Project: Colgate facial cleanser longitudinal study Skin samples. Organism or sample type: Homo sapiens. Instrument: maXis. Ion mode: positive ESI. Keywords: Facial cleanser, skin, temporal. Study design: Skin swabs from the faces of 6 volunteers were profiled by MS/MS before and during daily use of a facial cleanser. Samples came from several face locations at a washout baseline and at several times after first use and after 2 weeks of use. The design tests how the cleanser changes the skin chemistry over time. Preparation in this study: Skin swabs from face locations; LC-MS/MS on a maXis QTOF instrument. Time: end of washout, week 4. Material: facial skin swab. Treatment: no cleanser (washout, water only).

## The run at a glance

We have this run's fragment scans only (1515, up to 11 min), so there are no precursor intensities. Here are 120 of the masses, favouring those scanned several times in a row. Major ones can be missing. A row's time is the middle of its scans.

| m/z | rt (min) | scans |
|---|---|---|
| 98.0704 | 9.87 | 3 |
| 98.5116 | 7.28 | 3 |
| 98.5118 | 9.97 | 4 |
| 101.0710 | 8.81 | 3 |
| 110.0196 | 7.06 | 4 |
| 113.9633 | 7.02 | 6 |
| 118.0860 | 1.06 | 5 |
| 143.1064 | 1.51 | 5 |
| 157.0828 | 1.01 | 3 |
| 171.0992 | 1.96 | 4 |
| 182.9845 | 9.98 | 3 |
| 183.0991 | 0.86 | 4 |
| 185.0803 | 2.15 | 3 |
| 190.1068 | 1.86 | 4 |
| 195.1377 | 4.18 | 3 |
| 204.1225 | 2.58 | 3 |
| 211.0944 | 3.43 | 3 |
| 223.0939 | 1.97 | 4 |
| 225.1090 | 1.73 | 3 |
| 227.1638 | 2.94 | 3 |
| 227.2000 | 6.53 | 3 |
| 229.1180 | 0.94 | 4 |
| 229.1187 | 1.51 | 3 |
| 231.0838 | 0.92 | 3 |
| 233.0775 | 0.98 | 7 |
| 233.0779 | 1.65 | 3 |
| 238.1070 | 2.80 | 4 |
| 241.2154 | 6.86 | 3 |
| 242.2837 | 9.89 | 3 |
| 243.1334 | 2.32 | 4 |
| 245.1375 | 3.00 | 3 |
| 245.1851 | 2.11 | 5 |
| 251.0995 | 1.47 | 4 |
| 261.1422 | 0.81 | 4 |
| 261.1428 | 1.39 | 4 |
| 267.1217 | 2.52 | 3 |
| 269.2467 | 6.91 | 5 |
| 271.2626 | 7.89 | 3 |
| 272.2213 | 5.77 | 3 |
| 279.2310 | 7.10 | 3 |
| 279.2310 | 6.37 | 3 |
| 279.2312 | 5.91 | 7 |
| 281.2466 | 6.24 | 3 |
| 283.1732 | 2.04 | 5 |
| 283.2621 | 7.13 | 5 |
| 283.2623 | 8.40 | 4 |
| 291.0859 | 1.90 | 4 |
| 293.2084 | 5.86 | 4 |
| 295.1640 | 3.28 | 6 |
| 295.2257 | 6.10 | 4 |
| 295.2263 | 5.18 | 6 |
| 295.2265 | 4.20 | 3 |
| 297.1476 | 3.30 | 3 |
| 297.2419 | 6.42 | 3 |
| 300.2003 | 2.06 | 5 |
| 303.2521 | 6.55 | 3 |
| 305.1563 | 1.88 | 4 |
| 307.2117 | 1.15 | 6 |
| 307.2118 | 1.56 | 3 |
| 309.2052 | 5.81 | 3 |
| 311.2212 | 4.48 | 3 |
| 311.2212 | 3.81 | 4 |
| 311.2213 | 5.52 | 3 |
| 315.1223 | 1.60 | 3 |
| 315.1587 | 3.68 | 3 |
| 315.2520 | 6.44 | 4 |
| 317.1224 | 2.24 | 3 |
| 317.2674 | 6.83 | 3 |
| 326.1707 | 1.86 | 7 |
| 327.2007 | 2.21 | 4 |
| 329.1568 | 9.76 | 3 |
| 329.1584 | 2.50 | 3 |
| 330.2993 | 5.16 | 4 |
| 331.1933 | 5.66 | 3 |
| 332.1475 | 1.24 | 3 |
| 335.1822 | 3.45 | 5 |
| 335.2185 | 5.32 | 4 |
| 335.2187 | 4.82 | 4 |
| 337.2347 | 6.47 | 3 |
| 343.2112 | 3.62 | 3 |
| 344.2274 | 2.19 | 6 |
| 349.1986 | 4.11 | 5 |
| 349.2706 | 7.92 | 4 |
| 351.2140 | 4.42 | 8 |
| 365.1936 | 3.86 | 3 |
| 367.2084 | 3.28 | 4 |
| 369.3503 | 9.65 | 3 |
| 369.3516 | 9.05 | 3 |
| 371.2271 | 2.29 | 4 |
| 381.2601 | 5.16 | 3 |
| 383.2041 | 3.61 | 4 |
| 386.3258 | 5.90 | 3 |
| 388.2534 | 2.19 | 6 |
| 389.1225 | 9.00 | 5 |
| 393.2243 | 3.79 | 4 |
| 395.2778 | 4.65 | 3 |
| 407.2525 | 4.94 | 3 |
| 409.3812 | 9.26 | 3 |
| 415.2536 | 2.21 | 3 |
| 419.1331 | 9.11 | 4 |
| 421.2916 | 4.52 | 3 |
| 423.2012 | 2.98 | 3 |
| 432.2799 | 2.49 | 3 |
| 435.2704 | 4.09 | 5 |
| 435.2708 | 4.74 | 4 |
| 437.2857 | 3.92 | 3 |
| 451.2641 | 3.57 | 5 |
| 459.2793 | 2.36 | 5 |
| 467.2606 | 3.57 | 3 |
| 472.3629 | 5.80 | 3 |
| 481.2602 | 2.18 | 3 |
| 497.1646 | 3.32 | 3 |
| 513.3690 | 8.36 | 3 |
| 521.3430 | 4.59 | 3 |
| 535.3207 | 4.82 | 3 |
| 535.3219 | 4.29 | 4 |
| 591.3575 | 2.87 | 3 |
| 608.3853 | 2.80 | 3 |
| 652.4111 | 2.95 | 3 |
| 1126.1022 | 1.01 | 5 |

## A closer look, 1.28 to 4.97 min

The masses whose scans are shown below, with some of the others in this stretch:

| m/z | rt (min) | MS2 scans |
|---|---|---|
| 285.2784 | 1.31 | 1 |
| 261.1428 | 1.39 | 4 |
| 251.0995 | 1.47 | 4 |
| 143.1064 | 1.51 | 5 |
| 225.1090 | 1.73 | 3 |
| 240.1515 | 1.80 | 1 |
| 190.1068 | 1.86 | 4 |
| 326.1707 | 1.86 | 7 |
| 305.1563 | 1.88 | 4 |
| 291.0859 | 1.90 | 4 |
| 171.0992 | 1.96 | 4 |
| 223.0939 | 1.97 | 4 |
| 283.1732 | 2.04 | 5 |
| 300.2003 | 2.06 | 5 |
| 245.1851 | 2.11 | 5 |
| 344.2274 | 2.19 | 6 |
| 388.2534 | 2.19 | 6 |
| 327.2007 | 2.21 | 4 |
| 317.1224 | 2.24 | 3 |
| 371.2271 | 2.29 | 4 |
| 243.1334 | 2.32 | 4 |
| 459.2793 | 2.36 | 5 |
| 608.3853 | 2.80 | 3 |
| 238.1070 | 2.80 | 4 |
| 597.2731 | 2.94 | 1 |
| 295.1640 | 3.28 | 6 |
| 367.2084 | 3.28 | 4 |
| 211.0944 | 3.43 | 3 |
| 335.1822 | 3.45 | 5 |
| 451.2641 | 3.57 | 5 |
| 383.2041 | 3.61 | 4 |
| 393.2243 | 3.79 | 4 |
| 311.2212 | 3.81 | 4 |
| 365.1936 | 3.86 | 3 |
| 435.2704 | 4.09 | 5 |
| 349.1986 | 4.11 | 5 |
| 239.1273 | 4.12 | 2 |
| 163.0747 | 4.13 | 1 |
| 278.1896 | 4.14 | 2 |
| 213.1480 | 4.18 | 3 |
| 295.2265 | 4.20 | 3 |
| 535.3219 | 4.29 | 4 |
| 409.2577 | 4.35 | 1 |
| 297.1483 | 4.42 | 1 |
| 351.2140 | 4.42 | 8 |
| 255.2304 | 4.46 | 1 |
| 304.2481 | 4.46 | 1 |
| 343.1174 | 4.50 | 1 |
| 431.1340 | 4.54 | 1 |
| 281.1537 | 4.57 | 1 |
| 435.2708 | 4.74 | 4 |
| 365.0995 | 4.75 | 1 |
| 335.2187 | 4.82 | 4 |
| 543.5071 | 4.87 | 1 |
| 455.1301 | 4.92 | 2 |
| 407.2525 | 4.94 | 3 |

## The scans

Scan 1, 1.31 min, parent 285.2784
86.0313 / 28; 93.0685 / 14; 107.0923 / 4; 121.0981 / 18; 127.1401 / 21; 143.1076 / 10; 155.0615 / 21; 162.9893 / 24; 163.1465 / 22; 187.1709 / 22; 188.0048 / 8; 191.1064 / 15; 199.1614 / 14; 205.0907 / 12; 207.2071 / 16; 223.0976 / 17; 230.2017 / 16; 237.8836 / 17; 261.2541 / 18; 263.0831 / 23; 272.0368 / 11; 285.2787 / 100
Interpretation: Best ion formula, uncertain: C18H37O2+. This scan alone may not settle the call. Some main peaks are unassigned, so the spectrum may be mixed.

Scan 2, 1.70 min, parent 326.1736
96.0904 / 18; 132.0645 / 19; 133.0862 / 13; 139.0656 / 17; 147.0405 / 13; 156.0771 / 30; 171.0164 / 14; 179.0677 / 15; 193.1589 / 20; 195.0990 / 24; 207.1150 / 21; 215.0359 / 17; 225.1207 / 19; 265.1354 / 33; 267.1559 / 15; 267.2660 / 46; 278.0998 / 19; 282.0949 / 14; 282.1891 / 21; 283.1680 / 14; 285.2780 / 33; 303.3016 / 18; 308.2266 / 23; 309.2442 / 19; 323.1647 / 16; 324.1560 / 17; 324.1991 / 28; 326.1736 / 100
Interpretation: Best ion formula, uncertain: C20H24NO3+. This scan alone may not settle the call. Some main peaks are unassigned, so the spectrum may be mixed.

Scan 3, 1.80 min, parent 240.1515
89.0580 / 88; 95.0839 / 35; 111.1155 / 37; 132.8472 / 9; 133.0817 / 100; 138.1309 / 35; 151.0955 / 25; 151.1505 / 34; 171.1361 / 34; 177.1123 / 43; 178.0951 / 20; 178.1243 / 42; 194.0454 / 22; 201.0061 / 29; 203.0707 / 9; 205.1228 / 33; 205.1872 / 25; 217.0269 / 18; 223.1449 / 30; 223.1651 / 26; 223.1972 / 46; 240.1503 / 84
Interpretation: The ion is C10H23O6+. The selected precursor is its M+1 isotope peak.

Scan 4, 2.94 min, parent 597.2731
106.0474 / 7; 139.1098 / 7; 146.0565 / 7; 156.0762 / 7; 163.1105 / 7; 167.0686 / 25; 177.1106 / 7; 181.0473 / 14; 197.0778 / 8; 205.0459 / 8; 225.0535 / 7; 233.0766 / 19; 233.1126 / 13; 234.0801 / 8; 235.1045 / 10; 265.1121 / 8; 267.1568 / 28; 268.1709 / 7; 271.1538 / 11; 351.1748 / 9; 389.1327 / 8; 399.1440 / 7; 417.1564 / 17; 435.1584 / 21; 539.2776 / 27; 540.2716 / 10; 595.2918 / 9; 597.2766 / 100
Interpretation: Formula: undetermined. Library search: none.

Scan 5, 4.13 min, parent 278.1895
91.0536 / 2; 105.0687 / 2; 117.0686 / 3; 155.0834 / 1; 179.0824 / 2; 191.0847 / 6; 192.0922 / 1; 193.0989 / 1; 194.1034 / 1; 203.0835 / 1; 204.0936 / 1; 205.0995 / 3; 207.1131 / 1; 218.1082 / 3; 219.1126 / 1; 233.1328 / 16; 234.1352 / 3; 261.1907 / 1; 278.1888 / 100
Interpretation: The ion is C20H24N+. Class: Dibenzocycloheptenes.
Fragment ions:
- 278.1888: C20H24N+ precursor
- 233.1328: C18H17+ (loss of C2H7N)
- 205.0995: C16H13+ (loss of C4H11N)
- 193.0989: C15H13+ (loss of C5H11N)
- 191.0847: C15H11+ (loss of C5H13N)
- 117.0686: C9H9+
- 105.0687: C8H9+
- 91.0536: C7H7+

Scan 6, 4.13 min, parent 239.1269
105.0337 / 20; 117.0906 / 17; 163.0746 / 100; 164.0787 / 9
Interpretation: Likely formula C13H18O4 ([M+H]+, ion C13H19O4+). Class: Benzene and substituted derivatives.
Fragment ions:
- 163.0746: C10H11O2+ (loss of C3H8O2)
- 117.0906: C6H13O2+
- 105.0337: C7H5O+

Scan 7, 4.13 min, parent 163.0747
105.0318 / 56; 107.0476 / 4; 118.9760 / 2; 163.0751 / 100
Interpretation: The ion is C10H11O2+. Possibly formed in the source.
Fragment ions:
- 163.0751: C10H11O2+ precursor
- 107.0476: C7H7O+ (loss of C3H4O)
- 105.0318: C7H5O+ (loss of C3H6O)

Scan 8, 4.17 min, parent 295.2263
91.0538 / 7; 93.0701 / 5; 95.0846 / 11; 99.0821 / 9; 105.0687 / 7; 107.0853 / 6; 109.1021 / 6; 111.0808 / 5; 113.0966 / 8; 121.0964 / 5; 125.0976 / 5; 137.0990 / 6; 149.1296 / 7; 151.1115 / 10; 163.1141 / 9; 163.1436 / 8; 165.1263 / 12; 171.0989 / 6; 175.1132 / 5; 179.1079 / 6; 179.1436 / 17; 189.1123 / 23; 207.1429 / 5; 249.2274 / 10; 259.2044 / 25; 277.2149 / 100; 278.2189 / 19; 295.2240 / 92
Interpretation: The ion is C18H31O3+.
Fragment ions:
- 295.2240: C18H31O3+ precursor
- 277.2149: C18H29O2+ (loss of H2O)
- 259.2044: C18H27O+ (loss of 2 H2O)
- 179.1436: C12H19O+
- 165.1263: C11H17O+
- 151.1115: C10H15O+
- 113.0966: C7H13O+
- 111.0808: C7H11O+
- 107.0853: C8H11+
- 105.0687: C8H9+
- 95.0846: C7H11+
- 93.0701: C7H9+
- 91.0538: C7H7+

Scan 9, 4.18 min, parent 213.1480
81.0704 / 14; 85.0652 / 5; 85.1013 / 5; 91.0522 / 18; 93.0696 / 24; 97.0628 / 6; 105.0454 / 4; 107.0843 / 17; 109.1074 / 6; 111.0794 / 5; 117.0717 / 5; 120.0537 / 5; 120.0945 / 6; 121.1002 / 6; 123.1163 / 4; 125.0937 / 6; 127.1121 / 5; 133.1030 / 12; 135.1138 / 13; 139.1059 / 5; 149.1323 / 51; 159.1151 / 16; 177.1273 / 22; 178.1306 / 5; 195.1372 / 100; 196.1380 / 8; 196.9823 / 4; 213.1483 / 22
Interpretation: The ion is C12H21O3+.
Fragment ions:
- 213.1483: C12H21O3+ precursor
- 195.1372: C12H19O2+ (loss of H2O)
- 177.1273: C12H17O+ (loss of 2 H2O)
- 159.1151: C12H15+ (loss of 3 H2O)
- 149.1323: C11H17+ (loss of CH2O2 + H2O)
- 127.1121: C8H15O+ (loss of C4H6O2)
- 123.1163: C9H15+ (loss of C3H6O3)
- 121.1002: C9H13+ (loss of C3H8O3)
- 111.0794: C7H11O+
- 107.0843: C8H11+
- 93.0696: C7H9+
- 85.1013: C6H13+
- 85.0652: C5H9O+
- 81.0704: C6H9+

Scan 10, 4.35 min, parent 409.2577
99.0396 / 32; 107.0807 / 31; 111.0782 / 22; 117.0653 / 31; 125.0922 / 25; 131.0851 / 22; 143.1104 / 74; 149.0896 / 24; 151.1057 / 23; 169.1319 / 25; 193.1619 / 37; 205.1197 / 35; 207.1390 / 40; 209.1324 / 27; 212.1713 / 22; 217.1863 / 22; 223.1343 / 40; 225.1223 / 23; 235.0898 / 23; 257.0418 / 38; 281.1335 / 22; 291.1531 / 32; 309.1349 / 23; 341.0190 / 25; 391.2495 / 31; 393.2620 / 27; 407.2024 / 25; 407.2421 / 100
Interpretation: Best ion formula, uncertain: C23H37O6+. Some main peaks are unassigned, so the spectrum may be mixed.

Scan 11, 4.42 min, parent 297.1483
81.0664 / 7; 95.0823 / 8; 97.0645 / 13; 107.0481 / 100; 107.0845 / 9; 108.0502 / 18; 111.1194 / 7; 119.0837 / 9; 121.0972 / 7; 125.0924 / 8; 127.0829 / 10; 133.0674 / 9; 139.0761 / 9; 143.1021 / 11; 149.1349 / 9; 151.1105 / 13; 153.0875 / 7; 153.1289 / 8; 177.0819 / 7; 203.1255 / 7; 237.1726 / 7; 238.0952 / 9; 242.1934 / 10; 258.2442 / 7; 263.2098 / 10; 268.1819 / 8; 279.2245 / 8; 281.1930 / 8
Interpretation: The ion is C19H21O3+.
Fragment ions:
- 151.1105: C10H15O+
- 119.0837: C9H11+
- 107.0845: C8H11+
- 107.0481: C7H7O+
- 97.0645: C6H9O+
Structure candidates for C19H20O3 [M+H]+, most likely first:
- Platyphyllenone, O=C(C=CCCc1ccc(O)cc1)CCc1ccc(O)cc1: 19%
- something else: 81%

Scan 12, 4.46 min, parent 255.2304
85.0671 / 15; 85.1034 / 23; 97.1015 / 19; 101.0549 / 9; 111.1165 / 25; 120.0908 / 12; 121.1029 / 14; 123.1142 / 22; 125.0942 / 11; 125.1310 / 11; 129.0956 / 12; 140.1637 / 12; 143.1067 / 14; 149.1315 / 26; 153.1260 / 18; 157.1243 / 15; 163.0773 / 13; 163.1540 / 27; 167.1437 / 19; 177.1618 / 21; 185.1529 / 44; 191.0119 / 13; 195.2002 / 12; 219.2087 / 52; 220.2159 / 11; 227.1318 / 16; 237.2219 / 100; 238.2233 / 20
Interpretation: The ion is C16H31O2+. Class: Lactones.
Fragment ions:
- 237.2219: C16H29O+ (loss of H2O)
- 219.2087: C16H27+ (loss of 2 H2O)
- 185.1529: C11H21O2+ (loss of C5H10)
- 177.1618: C13H21+
- 153.1260: C10H17O+
- 143.1067: C8H15O2+
- 125.1310: C9H17+
- 111.1165: C8H15+
- 97.1015: C7H13+
Structure candidates for C16H30O2 [M+H]+, most likely first:
- 5-hexadecanolide, CCCCCCCCCCCC1CCCC(=O)O1: 14%
- something else: 86%

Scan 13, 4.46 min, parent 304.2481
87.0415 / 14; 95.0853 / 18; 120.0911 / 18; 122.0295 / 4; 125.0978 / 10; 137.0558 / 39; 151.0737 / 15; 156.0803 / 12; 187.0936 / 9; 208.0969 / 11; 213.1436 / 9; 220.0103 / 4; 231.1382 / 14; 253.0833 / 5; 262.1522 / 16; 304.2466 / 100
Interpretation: Small ions: 95.0853 C7H11+. Formula: undetermined. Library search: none.

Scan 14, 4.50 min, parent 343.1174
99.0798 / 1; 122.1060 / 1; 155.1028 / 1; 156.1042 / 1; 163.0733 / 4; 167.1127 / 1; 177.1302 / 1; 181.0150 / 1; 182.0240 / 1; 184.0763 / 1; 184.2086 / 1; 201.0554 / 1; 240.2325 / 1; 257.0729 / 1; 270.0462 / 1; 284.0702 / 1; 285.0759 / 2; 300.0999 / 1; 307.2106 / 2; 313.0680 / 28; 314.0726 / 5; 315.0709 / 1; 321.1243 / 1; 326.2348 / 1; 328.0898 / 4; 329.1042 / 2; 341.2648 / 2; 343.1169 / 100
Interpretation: Likely formula C19H18O6 ([M+H]+, ion C19H19O6+).
Fragment ions:
- 343.1169: C19H19O6+ precursor
- 313.0680: C17H13O6+ (loss of C2H6)
- 285.0759: C16H13O5+ (loss of C3H6O)
- 163.0733: C10H11O2+

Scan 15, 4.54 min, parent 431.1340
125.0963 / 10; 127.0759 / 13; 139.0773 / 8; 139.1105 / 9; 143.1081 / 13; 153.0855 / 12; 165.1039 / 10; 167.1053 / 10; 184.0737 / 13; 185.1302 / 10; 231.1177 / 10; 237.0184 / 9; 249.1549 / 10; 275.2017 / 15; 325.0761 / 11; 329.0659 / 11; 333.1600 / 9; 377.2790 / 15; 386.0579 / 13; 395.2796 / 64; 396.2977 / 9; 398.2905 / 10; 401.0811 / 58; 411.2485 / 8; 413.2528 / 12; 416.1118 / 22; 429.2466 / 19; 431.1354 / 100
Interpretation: The ion is C22H23O9+. This scan alone may not settle the call.

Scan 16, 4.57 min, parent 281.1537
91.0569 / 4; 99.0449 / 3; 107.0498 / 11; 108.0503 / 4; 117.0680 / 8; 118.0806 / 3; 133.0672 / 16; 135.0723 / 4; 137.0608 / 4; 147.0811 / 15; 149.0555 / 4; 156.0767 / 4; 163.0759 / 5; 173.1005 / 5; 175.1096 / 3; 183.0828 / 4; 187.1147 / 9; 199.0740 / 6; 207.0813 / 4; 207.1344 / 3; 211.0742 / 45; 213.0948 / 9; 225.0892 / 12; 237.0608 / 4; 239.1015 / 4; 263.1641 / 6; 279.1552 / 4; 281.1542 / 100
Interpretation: The ion is C19H21O2+.
Fragment ions:
- 281.1542: C19H21O2+ precursor
- 225.0892: C15H13O2+ (loss of C4H8)
- 211.0742: C14H11O2+ (loss of C5H10)
- 199.0740: C13H11O2+ (loss of C6H10)
- 175.1096: C12H15O+
- 163.0759: C10H11O2+
- 107.0498: C7H7O+
- 99.0449: C5H7O2+

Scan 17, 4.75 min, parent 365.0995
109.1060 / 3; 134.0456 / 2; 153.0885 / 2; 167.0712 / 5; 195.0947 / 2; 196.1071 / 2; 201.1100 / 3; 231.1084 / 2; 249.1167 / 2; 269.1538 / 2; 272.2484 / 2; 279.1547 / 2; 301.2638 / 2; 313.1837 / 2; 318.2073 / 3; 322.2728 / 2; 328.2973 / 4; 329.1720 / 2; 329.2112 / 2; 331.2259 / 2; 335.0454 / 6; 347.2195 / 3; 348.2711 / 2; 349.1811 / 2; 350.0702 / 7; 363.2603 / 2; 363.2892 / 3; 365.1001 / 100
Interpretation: Best ion formula, uncertain: C19H18NaO6+.

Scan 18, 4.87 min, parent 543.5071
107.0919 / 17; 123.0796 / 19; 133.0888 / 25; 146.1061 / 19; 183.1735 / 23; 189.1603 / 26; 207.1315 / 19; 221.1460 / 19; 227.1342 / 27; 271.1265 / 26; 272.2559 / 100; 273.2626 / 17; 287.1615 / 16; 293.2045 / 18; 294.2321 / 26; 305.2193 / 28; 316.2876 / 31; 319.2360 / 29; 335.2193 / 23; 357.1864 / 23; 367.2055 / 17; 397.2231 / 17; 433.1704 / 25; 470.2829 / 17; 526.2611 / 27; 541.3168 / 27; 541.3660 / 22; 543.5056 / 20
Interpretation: Best ion formula, uncertain: C32H67N2O4+. Some main peaks are unassigned, so the spectrum may be mixed.

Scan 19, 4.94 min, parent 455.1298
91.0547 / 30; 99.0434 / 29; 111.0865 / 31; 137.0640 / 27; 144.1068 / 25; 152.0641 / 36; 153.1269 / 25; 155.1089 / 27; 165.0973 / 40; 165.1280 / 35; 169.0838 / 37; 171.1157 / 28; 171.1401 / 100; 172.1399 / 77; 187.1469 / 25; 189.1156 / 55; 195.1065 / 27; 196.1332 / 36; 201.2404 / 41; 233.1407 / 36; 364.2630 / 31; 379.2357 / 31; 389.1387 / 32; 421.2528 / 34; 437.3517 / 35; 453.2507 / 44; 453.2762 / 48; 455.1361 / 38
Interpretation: Best ion formula, uncertain: C22H24NaO9+. This scan alone may not settle the call. Some main peaks are unassigned, so the spectrum may be mixed.

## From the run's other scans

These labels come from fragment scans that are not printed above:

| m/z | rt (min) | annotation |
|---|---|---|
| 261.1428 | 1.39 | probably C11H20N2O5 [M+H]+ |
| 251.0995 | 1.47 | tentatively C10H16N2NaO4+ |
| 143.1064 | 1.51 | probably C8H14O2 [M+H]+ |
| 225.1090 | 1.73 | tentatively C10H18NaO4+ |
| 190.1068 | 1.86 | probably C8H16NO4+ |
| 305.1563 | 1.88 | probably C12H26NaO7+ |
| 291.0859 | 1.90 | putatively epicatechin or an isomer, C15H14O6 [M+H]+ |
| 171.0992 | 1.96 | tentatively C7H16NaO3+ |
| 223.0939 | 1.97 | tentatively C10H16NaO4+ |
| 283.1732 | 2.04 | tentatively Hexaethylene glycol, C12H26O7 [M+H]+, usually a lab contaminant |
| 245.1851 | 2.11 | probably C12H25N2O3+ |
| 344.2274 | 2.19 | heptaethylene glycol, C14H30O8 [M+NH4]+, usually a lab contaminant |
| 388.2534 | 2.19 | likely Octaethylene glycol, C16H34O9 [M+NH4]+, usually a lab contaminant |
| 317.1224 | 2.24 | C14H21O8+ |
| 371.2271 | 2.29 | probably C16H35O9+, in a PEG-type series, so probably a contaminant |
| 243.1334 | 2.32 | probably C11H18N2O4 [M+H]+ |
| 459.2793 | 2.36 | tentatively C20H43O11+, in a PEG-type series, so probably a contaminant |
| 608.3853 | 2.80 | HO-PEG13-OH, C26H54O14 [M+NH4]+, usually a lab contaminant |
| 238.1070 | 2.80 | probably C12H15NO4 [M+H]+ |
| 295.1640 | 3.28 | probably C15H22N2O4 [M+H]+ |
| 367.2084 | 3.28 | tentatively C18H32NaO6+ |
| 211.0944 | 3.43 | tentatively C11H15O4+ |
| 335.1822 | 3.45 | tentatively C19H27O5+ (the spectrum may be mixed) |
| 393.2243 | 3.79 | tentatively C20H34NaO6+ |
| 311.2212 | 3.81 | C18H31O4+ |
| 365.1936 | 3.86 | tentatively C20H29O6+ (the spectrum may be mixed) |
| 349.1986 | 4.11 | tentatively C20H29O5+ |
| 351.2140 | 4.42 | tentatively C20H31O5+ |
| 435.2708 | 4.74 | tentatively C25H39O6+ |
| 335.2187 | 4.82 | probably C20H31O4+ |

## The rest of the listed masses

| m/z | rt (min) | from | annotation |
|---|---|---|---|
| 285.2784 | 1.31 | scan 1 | tentatively C18H37O2+ (the spectrum may be mixed) |
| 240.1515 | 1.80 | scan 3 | perhaps an isotope peak of C10H23O6+ |
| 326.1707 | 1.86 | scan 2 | tentatively C20H24NO3+ (the spectrum may be mixed) |
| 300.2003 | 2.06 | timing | probably [M+NH4]+ of the molecule that gives 283.1732 (tentatively Hexaethylene glycol), usually a lab contaminant |
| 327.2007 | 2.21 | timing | probably [M+H]+ of the molecule that gives 344.2274 (heptaethylene glycol), usually a lab contaminant |
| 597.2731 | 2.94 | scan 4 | unassigned |
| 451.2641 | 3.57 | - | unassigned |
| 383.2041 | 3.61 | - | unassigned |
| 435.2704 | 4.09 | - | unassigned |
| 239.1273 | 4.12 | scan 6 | probably C13H18O4 [M+H]+ |
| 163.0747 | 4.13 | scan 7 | C10H11O2+ |
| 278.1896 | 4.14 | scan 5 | C20H24N+ |
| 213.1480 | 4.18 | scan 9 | C12H21O3+ |
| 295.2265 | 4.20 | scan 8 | C18H31O3+ |
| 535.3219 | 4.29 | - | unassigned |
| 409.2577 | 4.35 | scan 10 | tentatively C23H37O6+ (the spectrum may be mixed) |
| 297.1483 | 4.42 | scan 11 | C19H21O3+ |
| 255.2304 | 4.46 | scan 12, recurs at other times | C16H31O2+ (perhaps background, or a peak's tail) |
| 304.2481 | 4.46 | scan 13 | unassigned |
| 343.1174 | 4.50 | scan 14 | probably C19H18O6 [M+H]+ |
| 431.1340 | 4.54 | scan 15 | probably C22H23O9+ |
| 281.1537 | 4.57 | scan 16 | C19H21O2+ |
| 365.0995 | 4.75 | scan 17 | tentatively C19H18NaO6+ |
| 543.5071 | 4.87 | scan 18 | tentatively C32H67N2O4+ (the spectrum may be mixed) |
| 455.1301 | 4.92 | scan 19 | tentatively C22H24NaO9+ (the spectrum may be mixed) |
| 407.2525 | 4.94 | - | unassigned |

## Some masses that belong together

- At 2.04 min, 2 masses probably come from one molecule, tentatively Hexaethylene glycol (C12H26O7), usually a lab contaminant: 283.1732 [M+H]+ and 300.2003 [M+NH4]+.
- At 2.19 min, 2 masses probably come from one molecule, heptaethylene glycol (C14H30O8), usually a lab contaminant: 344.2274 [M+NH4]+ and 327.2007 [M+H]+.